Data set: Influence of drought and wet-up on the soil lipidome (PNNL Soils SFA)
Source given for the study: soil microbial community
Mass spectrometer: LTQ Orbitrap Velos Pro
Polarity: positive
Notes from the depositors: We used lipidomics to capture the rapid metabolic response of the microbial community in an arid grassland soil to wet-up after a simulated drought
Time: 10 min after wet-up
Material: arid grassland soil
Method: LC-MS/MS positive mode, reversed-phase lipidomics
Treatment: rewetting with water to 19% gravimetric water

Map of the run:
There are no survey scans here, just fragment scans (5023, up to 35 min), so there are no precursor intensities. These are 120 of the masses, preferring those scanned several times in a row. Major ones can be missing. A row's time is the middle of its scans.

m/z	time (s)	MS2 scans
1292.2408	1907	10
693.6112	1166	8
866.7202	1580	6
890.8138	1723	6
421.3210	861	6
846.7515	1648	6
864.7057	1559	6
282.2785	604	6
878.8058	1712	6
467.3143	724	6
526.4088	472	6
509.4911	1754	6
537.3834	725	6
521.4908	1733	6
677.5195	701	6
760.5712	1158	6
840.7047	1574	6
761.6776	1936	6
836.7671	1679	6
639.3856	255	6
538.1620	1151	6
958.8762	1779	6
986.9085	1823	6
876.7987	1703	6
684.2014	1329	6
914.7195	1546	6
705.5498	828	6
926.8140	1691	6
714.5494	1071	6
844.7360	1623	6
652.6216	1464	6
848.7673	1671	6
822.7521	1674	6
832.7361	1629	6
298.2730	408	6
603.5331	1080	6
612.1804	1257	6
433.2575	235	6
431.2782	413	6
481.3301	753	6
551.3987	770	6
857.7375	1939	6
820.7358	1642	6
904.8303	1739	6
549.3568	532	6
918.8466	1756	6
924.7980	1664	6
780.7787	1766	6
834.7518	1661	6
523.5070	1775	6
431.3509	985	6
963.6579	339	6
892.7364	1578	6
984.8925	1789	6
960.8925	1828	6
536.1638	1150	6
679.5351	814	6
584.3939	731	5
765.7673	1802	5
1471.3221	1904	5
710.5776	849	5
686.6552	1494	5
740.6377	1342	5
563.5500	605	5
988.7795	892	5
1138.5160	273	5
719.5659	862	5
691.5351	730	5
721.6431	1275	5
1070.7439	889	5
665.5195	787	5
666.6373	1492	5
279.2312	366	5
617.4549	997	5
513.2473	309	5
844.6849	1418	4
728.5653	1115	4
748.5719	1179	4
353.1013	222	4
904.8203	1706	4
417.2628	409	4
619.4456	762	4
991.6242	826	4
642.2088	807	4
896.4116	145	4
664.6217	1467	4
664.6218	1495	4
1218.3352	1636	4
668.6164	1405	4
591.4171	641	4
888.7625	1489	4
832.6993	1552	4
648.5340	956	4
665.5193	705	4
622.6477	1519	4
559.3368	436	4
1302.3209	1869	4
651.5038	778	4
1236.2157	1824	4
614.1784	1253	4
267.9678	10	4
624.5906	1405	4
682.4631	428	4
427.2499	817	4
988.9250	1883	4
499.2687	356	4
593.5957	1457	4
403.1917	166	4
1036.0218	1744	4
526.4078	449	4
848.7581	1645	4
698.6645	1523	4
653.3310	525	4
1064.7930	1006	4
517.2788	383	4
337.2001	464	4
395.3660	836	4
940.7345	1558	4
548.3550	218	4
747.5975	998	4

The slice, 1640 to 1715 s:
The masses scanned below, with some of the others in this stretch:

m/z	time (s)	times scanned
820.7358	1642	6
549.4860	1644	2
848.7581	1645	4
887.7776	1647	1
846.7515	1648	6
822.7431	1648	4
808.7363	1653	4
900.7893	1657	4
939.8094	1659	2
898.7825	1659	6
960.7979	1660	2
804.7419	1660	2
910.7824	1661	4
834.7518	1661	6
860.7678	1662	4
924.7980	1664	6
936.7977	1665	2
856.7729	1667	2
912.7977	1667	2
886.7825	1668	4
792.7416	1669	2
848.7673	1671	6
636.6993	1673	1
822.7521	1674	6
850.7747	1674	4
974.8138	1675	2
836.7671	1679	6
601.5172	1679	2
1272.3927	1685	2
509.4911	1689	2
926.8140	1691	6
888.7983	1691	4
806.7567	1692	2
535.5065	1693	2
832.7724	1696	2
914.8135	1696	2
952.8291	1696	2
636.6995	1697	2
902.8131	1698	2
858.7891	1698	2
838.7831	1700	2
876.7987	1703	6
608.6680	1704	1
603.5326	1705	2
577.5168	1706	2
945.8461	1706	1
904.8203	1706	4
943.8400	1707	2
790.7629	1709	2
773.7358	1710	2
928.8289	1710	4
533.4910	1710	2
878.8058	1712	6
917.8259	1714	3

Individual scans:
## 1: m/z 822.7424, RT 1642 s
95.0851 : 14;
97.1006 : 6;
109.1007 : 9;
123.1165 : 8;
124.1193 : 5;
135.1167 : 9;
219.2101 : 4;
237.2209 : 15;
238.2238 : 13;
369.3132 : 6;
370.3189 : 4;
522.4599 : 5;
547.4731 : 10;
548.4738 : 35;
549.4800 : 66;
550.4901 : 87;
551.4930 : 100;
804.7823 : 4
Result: Ion formula probably C51H98NO6+. What was isolated is the M+2 isotope of that ion.

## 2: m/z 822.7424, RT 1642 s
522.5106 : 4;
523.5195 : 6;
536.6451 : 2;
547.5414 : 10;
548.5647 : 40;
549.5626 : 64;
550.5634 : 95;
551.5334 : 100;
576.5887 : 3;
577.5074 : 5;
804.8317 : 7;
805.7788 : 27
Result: Ion formula probably C51H98NO6+. What was isolated is the M+2 isotope of that ion.

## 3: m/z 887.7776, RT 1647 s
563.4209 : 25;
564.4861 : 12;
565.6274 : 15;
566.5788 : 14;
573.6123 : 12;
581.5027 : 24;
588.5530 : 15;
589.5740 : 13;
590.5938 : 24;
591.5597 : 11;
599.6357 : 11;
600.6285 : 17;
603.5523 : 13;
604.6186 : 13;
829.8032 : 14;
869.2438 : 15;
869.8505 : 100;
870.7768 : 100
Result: Ion formula probably C55H103N2O6+. This ion alone may not settle the call.

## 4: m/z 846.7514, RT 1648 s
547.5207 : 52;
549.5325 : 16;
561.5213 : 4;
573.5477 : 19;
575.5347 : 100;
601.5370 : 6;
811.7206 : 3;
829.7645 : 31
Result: Ion formula probably C53H100NO6+.

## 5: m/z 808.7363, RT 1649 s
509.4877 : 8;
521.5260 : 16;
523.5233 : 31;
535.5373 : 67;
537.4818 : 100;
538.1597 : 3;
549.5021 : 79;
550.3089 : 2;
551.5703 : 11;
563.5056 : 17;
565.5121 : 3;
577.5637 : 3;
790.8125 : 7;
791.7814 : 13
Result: Ion formula probably C50H98NO6+. Some main peaks are unassigned, so the spectrum may be mixed.

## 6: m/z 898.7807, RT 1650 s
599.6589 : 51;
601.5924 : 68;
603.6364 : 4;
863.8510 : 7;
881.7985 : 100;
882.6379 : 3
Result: The ion is C57H104NO6+. This scan alone may not settle the call.

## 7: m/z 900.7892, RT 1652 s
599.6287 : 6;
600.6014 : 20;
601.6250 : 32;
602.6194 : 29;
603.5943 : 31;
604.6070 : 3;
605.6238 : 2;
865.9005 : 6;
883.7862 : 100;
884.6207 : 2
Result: The ion is C57H104NO6+. What was isolated is the M+2 isotope of that ion.

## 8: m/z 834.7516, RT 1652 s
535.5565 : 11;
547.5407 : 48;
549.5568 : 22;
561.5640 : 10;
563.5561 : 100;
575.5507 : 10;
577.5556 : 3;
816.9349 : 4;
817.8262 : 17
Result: Ion formula probably C52H100NO6+. This scan alone may not settle the call.

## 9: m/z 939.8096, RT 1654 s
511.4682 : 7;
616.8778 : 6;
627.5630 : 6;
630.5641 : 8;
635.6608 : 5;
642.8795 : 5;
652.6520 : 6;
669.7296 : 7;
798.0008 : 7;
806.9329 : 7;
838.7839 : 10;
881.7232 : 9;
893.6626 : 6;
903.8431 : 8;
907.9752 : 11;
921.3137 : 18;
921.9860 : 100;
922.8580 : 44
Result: Ion formula probably C59H107N2O6+. This ion alone may not settle the call.

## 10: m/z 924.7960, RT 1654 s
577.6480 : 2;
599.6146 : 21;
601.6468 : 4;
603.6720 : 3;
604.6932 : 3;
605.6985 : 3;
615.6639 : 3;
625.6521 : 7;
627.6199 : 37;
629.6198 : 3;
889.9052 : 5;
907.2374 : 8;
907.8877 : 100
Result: The ion is C59H106NO6+. This scan alone may not settle the call. Some main peaks are unassigned, so the spectrum may be mixed.

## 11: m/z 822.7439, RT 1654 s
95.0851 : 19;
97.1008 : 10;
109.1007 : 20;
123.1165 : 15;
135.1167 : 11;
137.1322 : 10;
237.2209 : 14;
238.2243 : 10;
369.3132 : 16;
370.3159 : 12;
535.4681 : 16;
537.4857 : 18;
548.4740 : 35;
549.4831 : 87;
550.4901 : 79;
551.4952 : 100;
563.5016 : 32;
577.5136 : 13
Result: Ion formula probably C51H98NO6+. What was isolated is the M+2 isotope of that ion.

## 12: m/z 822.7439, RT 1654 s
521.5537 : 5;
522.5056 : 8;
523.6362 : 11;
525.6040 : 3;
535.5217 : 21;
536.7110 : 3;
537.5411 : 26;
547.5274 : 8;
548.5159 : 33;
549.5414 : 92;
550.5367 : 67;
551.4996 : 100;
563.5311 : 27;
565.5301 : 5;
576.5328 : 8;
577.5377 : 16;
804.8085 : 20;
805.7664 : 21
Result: Ion formula probably C51H98NO6+. What was isolated is the M+2 isotope of that ion.

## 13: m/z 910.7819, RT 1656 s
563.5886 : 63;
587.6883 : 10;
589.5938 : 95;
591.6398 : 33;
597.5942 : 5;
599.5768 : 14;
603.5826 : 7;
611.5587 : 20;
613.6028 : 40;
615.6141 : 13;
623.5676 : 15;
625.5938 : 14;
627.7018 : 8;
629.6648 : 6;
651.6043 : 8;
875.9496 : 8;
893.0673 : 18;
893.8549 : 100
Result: Ion formula probably C58H104NO6+.

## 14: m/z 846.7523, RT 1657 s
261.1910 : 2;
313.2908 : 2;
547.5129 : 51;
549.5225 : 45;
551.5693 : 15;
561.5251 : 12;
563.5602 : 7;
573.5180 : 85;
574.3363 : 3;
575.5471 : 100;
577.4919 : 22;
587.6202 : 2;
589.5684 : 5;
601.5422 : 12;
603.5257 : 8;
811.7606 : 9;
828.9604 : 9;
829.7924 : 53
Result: Ion formula probably C53H100NO6+.

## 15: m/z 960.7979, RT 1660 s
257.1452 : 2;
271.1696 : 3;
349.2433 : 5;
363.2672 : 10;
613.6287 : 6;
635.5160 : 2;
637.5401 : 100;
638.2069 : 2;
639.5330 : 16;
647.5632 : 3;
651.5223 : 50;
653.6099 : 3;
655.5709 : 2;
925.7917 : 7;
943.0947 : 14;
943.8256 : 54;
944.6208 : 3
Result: Ion formula probably C62H106NO6+. (p = 0.86). Likely class: Glycerolipids.
Assigned peaks: 363.2672 = C26H35O+; 613.6287 = C43H81O+; 637.5401 = C39H73O6+; 639.5330 = C42H71O4+; 651.5223 = C42H69NO4+•

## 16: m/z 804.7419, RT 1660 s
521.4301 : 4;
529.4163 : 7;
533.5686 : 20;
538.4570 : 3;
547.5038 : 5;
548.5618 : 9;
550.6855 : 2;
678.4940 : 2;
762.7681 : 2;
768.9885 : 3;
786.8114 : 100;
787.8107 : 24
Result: Ion formula probably C51H98NO5+. This ion alone may not settle the call.

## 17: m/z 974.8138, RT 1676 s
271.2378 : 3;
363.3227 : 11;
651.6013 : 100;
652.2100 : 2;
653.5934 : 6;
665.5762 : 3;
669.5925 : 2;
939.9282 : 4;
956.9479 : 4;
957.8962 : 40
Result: Ion formula probably C63H108NO6+.

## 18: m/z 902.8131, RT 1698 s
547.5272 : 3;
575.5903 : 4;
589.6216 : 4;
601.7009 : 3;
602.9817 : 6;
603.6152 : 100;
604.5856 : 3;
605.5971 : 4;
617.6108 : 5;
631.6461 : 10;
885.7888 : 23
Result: The ion is C57H108NO6+. This scan alone may not settle the call.

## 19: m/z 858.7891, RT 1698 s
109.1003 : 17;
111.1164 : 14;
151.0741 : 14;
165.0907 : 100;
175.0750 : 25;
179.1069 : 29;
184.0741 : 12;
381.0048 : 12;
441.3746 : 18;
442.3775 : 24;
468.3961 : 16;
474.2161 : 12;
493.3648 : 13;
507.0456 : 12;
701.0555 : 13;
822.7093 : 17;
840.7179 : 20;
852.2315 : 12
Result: Ion formula probably C55H104NO5+.

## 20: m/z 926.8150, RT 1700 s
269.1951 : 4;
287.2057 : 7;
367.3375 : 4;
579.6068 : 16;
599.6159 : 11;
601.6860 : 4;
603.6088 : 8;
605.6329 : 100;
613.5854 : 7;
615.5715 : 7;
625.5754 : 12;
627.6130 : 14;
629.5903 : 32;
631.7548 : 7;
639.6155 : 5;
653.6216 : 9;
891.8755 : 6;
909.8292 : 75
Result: Ion formula probably C59H108NO6+.

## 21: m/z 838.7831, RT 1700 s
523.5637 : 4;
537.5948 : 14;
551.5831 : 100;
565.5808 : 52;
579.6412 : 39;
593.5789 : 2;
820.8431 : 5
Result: The ion is C52H104NO6+.

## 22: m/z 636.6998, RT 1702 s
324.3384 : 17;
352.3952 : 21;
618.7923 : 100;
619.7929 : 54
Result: Likely inorganic or metal-containing ion. This scan alone may not settle the call. (p = 0.78)

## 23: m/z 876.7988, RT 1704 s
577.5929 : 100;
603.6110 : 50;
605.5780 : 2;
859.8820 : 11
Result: Ion formula probably C55H106NO6+.
Assigned peaks: 577.5929 = C39H77O2+

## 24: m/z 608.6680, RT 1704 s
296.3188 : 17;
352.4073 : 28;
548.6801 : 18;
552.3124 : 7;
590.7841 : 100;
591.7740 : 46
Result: Likely inorganic or metal-containing ion. This scan alone may not settle the call. (p = 0.78)

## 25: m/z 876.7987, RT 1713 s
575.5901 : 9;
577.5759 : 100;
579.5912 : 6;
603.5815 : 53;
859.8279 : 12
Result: Ion formula probably C55H106NO6+. This scan alone may not settle the call. (p = 0.78)

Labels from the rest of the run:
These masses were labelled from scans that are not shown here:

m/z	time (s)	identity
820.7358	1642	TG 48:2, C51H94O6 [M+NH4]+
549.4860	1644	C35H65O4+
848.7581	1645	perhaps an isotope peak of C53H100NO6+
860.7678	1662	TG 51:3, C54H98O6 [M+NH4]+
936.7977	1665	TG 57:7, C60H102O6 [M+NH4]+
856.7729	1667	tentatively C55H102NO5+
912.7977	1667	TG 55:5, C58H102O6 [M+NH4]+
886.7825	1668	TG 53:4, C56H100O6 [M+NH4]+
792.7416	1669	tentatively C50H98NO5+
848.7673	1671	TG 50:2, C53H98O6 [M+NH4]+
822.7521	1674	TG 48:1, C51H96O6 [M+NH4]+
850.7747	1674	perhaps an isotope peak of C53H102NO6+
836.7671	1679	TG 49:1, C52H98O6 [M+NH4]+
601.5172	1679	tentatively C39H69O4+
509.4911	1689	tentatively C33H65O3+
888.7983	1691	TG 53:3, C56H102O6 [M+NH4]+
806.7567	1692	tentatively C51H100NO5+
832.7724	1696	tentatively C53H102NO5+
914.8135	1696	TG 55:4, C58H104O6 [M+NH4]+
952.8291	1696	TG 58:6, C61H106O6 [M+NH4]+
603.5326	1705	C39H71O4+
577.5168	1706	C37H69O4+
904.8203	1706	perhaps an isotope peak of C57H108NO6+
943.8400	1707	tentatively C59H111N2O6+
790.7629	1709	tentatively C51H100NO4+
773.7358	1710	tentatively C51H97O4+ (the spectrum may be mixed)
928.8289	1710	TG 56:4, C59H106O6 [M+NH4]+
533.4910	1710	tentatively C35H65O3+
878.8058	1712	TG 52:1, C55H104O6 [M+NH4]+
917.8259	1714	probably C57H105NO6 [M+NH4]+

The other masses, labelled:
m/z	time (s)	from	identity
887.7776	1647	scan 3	tentatively C55H103N2O6+
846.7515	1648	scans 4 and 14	tentatively C53H100NO6+
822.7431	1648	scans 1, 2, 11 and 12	perhaps an isotope peak of C51H98NO6+
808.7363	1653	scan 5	tentatively C50H98NO6+ (the spectrum may be mixed)
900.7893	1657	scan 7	perhaps an isotope peak of C57H104NO6+
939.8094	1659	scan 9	tentatively C59H107N2O6+
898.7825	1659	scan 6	probably C57H104NO6+
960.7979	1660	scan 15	tentatively C62H106NO6+
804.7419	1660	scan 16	tentatively C51H98NO5+
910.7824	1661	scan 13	tentatively C58H104NO6+
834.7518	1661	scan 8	tentatively C52H100NO6+
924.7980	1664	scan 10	probably C59H106NO6+ (the spectrum may be mixed)
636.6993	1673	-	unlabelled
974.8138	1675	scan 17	tentatively C63H108NO6+
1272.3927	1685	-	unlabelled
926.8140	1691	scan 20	tentatively C59H108NO6+
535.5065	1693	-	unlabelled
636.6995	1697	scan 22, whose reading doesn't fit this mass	unlabelled
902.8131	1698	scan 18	probably C57H108NO6+
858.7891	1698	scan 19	tentatively C55H104NO5+
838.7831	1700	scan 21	probably C52H104NO6+
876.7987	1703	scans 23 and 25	tentatively C55H106NO6+
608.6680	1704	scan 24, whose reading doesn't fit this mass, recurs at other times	unlabelled (perhaps background, or a peak's tail)
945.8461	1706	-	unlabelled